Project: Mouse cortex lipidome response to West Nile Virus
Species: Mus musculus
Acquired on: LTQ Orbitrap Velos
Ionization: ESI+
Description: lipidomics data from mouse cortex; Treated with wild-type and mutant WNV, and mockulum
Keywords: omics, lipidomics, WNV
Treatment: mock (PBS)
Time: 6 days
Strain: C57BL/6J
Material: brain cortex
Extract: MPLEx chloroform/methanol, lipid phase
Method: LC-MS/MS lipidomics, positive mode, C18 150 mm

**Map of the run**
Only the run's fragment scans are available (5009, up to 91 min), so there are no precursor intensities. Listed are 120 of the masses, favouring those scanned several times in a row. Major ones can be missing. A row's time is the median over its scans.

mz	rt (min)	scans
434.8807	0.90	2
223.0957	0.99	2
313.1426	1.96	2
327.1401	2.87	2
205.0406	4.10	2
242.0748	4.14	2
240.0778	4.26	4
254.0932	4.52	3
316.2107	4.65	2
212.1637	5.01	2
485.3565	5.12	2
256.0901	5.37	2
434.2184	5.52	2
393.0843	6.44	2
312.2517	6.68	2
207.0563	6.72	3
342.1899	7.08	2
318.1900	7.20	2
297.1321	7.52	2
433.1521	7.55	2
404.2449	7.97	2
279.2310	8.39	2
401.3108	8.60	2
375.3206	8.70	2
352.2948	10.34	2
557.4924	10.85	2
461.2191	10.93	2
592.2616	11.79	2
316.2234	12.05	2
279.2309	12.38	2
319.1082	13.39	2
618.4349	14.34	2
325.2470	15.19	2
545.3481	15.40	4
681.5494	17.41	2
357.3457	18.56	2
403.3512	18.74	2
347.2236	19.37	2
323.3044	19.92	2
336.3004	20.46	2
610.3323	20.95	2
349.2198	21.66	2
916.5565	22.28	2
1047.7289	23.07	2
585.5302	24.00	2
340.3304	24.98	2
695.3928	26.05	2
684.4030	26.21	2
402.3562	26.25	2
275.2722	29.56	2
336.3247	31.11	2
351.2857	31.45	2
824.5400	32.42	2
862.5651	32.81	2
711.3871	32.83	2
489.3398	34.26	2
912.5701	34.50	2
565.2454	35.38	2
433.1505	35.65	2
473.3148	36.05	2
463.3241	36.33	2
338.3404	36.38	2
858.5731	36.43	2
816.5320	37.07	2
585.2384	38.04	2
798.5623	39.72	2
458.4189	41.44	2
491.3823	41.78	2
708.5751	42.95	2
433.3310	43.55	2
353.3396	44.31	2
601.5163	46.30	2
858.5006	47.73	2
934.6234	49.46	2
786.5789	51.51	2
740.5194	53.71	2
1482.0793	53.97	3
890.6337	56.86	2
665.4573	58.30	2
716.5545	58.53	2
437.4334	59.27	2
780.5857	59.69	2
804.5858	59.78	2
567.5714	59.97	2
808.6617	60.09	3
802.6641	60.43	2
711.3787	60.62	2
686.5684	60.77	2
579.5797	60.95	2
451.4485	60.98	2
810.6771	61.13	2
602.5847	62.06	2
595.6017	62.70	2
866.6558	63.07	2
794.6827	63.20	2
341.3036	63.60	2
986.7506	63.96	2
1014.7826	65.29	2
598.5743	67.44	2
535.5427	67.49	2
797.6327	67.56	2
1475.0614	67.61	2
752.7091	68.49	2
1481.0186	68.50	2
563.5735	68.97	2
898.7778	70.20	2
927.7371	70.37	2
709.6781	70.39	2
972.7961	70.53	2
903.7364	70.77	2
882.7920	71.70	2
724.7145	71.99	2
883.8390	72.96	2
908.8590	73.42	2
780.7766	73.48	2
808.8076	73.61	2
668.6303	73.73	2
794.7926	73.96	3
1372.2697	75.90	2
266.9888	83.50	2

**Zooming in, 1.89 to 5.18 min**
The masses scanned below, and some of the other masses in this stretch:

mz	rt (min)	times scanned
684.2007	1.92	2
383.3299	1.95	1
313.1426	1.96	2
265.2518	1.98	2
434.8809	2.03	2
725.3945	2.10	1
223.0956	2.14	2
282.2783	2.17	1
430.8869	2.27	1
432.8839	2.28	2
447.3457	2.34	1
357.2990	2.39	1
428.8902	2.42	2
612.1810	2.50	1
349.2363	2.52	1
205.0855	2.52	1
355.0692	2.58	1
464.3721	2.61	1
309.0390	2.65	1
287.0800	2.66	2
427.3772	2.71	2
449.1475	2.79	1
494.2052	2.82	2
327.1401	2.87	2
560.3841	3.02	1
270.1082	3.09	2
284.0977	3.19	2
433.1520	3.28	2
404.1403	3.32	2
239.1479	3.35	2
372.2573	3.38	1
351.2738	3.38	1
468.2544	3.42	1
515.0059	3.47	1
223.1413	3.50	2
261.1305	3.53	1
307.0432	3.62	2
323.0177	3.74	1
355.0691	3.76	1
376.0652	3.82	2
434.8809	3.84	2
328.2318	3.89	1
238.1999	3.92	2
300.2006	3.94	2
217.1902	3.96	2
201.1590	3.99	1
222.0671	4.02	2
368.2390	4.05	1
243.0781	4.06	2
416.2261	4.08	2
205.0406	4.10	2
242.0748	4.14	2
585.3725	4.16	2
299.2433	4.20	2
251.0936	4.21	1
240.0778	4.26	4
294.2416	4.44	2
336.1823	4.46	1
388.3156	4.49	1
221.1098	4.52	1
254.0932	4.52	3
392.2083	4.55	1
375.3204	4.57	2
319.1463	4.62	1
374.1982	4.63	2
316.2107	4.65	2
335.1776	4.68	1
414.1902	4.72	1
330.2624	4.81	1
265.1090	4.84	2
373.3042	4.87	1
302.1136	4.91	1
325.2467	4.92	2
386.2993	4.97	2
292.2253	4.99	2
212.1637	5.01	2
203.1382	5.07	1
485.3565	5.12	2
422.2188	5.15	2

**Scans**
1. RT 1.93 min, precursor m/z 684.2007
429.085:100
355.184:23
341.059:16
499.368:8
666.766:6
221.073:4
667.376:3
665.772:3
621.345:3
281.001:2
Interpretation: Reads as siloxane background ion.

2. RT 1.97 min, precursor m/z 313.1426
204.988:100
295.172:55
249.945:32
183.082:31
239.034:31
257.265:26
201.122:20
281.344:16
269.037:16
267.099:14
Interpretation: Tentative composition C19H21O4+. This scan alone may not settle the call. Some main peaks are unassigned, so the spectrum may be mixed.

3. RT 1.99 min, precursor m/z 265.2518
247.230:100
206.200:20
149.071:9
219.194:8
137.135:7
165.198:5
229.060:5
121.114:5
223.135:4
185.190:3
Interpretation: The ion is C18H33O+. This scan alone may not settle the call. Some main peaks are unassigned, so the spectrum may be mixed.

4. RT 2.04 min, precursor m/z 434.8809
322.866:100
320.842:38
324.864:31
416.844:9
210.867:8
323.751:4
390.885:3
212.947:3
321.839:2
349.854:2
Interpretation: Reads as inorganic or metal-containing ion.

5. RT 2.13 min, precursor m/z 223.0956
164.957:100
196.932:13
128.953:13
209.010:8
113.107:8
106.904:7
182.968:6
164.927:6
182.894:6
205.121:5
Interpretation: Tentative composition C12H15O4+. This ion alone may not settle the call. Some main peaks are unassigned, so the spectrum may be mixed.

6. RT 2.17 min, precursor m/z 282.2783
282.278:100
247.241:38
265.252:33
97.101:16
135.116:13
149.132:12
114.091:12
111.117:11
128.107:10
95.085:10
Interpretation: Tentatively the lipid FA 18:1 amide (C18H35NO, [M+H]+).
Peak assignments:
282.278: C18H36NO+ precursor
265.252: C18H33O+ (NH3 lost)
247.241: C18H31+ (H2O + NH3 lost)
149.132: C11H17+
135.116: C10H15+
128.107: C7H14NO+
114.091: C6H12NO+
111.117: C8H15+
97.101: C7H13+
95.085: C7H11+

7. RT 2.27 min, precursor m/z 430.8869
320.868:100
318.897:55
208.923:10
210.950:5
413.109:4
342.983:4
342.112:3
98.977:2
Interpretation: Reads as inorganic or metal-containing ion.

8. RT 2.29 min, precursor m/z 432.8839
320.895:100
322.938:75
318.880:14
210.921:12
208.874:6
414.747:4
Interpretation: Reads as inorganic or metal-containing ion.

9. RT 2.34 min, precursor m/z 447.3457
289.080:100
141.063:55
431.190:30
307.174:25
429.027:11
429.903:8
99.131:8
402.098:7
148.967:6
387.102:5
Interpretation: Tentative composition C28H47O4+. This scan alone may not settle the call. Some main peaks are unassigned, so the spectrum may be mixed.

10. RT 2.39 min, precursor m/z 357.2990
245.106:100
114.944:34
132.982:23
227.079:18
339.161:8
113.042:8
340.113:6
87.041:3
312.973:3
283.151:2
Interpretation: The ion is C21H41O4+. This scan alone may not settle the call. Some main peaks are unassigned, so the spectrum may be mixed.

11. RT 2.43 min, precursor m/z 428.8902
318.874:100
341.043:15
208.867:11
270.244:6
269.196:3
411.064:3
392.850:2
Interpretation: Reads as inorganic or metal-containing ion.

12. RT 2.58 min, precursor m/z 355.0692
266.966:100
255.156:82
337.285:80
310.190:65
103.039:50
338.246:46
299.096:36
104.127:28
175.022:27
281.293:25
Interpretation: Reads as siloxane background ion. This scan alone may not settle the call.

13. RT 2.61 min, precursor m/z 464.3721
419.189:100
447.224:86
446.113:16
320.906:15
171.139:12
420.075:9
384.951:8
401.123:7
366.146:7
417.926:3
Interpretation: Tentative composition C28H50NO4+. This scan alone may not settle the call. Some main peaks are unassigned, so the spectrum may be mixed.

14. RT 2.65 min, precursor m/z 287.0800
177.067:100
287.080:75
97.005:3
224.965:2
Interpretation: Tentative composition C9H21O6P2+.
Structure candidates for C9H20O6P2 [M+H]+, most likely first:
29% CCC1(COP(C)(=O)OC)COP(C)(=O)OC1
71% not listed
Peak assignments:
287.080: C9H21O6P2+ precursor
177.067: C7H14O3P+

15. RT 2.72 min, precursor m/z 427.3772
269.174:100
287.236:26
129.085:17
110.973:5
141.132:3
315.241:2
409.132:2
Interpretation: The ion is C26H51O4+. This scan alone may not settle the call. Some main peaks are unassigned, so the spectrum may be mixed.

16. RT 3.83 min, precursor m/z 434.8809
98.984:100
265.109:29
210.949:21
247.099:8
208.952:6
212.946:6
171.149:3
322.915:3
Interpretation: Reads as inorganic or metal-containing ion.

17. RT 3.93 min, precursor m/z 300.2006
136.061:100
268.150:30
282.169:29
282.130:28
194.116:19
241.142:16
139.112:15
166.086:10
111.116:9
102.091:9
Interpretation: Low-mass fragments fit 139.112 C9H15O+, 111.116 C8H15+, 102.091 C5H12NO+. No confident formula. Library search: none.

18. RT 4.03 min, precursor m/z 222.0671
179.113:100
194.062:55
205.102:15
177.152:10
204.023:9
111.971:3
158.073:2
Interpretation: The ion is C12H13ClNO+. This scan alone may not settle the call. Some main peaks are unassigned, so the spectrum may be mixed.

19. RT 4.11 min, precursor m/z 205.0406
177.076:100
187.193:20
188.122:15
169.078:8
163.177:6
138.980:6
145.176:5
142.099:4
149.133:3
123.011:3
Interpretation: The ion is C12H10ClO+. This scan alone may not settle the call. Some main peaks are unassigned, so the spectrum may be mixed.

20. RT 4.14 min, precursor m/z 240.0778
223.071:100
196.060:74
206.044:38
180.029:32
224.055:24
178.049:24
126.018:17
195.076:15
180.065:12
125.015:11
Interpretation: The ion is C12H15ClNO2+. This scan alone may not settle the call. Some main peaks are unassigned, so the spectrum may be mixed.

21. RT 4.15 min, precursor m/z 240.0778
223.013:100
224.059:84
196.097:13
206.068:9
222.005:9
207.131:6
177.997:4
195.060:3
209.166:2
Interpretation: The ion is C12H15ClNO2+. This scan alone may not settle the call. Some main peaks are unassigned, so the spectrum may be mixed.

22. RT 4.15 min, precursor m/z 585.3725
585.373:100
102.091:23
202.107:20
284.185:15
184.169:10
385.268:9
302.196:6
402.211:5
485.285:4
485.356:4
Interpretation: Likely formula C30H52N2O9 ([M+H]+, ion C30H53N2O9+).
Peak assignments:
585.373: C30H53N2O9+ precursor
485.356: C26H49N2O6+
485.285: C24H41N2O8+
402.211: C19H32NO8+
385.268: C20H37N2O5+
302.196: C15H28NO5+
284.185: C15H26NO4+
202.107: C9H16NO4+
184.169: C11H22NO+
102.091: C5H12NO+

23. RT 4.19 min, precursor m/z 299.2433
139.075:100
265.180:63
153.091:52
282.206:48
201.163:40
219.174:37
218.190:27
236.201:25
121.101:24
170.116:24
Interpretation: No confident formula. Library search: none.

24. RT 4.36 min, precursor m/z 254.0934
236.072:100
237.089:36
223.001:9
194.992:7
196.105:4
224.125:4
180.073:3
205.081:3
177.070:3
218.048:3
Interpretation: The ion is C13H17ClNO2+. This scan alone may not settle the call.

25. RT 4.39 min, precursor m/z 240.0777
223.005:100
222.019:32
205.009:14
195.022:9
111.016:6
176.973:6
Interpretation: The ion is C12H15ClNO2+. This scan alone may not settle the call. Some main peaks are unassigned, so the spectrum may be mixed.

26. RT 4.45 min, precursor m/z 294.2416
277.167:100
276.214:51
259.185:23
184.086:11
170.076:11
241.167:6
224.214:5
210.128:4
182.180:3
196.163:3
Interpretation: The ion is C18H32NO2+. This scan alone may not settle the call. Some main peaks are unassigned, so the spectrum may be mixed.

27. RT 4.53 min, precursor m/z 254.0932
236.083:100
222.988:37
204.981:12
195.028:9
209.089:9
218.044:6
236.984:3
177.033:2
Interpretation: Likely formula C13H16ClNO2 ([M+H]+, ion C13H17ClNO2+). This scan alone may not settle the call.
Structure candidates for C13H16ClNO2 [M+H]+, most likely first:
21% Cyclohexanone, 2-(2-chlorophenyl)-6-hydroxy-2-(methylamino), CNC1(c2ccccc2Cl)CCCC(O)C1=O
16% 4-Hydroxyketamine, CNC1(c2ccccc2Cl)CC(O)CCC1=O
12% CNC1(c2ccccc2Cl)CCC(O)CC1=O
51% not listed
Peak assignments:
236.083: C13H15ClNO+ (H2O lost)

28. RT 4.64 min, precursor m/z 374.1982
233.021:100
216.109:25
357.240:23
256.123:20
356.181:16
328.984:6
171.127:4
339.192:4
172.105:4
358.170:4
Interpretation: Tentative composition C21H29ClN3O+. This scan alone may not settle the call. Some main peaks are unassigned, so the spectrum may be mixed.

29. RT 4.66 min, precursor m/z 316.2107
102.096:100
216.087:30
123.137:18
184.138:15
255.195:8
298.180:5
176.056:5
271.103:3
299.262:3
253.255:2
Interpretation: The ion is C16H30NO5+. This scan alone may not settle the call. Some main peaks are unassigned, so the spectrum may be mixed.

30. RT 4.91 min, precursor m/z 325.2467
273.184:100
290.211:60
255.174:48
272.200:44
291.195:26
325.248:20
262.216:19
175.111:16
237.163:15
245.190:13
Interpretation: Tentative composition C18H33N2O3+. The call may need more than this one scan.
Peak assignments:
325.248: C18H33N2O3+ precursor
290.211: C18H28NO2+ (H2O + NH3 lost)
272.200: C18H26NO+ (2 H2O + NH3 lost)
262.216: C17H28NO+ (CH5NO2 lost)
245.190: C17H25O+
175.111: C12H15O+

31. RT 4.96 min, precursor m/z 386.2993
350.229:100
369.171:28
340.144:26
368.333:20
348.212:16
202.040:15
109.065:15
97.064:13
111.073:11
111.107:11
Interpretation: Low-mass fragments fit 109.065 C7H9O+, 97.064 C6H9O+. No confident formula. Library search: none.

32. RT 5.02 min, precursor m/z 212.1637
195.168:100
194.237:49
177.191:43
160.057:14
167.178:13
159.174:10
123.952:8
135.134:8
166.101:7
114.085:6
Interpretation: Tentative composition C12H22NO2+. Some main peaks are unassigned, so the spectrum may be mixed.

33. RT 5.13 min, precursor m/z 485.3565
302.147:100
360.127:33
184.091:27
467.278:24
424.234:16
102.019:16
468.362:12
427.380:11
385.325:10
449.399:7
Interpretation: The ion is C26H49N2O6+. This scan alone may not settle the call.

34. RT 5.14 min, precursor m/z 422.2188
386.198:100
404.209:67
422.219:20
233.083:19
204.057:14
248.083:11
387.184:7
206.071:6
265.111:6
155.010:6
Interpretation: Precursor loses H2O to 404.209, 2 H2O to 386.198. Formula candidates: C22H33ClN3O3+ 0.09. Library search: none.

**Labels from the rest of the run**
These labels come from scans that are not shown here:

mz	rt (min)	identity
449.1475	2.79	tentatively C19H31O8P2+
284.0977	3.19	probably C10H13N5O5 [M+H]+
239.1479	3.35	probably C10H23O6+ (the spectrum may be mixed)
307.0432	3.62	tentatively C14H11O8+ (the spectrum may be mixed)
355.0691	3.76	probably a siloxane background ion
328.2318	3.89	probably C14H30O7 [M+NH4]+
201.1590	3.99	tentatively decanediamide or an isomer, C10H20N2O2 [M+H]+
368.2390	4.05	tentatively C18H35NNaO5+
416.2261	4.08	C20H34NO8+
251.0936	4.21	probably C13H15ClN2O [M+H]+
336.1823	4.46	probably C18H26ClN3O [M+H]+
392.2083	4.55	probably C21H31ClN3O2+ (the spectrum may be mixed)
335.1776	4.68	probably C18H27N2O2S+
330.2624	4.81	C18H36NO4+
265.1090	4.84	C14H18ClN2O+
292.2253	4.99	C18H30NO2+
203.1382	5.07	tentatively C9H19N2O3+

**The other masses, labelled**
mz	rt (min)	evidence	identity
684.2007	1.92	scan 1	probably a siloxane background ion
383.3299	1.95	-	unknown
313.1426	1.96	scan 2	tentatively C19H21O4+ (the spectrum may be mixed)
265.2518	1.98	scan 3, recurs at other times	probably C18H33O+ (the spectrum may be mixed) (perhaps background, or a peak's tail)
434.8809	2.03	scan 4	probably an inorganic or metal-containing ion
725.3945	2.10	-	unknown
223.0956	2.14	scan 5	tentatively C12H15O4+ (the spectrum may be mixed)
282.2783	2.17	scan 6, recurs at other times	tentatively FA 18:1 amide, C18H35NO [M+H]+, usually a lab contaminant (perhaps background, or a peak's tail)
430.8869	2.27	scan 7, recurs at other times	probably an inorganic or metal-containing ion (perhaps background, or a peak's tail)
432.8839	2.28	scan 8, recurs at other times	probably an inorganic or metal-containing ion (perhaps background, or a peak's tail)
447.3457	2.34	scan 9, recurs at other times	tentatively C28H47O4+ (the spectrum may be mixed) (perhaps background, or a peak's tail)
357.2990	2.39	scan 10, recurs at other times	probably C21H41O4+ (the spectrum may be mixed) (perhaps background, or a peak's tail)
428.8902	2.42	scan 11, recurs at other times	probably an inorganic or metal-containing ion (perhaps background, or a peak's tail)
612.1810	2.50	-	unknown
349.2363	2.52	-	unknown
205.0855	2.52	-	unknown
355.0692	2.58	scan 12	probably a siloxane background ion
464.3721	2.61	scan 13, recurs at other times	tentatively C28H50NO4+ (the spectrum may be mixed) (perhaps background, or a peak's tail)
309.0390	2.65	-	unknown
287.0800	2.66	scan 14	tentatively C9H21O6P2+
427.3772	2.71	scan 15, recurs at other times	probably C26H51O4+ (the spectrum may be mixed) (perhaps background, or a peak's tail)
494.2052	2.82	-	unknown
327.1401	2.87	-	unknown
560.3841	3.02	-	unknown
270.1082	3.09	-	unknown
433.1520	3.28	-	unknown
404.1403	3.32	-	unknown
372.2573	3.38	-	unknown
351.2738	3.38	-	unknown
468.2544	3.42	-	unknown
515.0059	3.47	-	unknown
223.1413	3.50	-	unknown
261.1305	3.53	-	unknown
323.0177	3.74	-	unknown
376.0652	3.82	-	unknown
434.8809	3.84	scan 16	probably an inorganic or metal-containing ion
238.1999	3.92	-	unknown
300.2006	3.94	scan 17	unknown
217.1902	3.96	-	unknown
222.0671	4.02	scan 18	probably C12H13ClNO+ (the spectrum may be mixed)
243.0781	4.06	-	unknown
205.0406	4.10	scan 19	probably C12H10ClO+ (the spectrum may be mixed)
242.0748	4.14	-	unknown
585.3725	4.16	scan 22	probably C30H52N2O9 [M+H]+
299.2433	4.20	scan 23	unknown
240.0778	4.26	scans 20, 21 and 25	probably C12H15ClNO2+ (the spectrum may be mixed)
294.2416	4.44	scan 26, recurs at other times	probably C18H32NO2+ (the spectrum may be mixed) (perhaps background, or a peak's tail)
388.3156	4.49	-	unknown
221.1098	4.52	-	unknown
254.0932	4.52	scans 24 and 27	probably C13H16ClNO2 [M+H]+
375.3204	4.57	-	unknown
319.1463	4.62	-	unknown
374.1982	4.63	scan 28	tentatively C21H29ClN3O+ (the spectrum may be mixed)
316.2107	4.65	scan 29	probably C16H30NO5+ (the spectrum may be mixed)
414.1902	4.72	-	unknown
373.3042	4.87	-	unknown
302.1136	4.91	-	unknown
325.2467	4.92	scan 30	tentatively C18H33N2O3+
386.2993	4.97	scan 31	unknown
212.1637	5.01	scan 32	tentatively C12H22NO2+ (the spectrum may be mixed)
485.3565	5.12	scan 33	probably C26H49N2O6+
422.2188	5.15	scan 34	unknown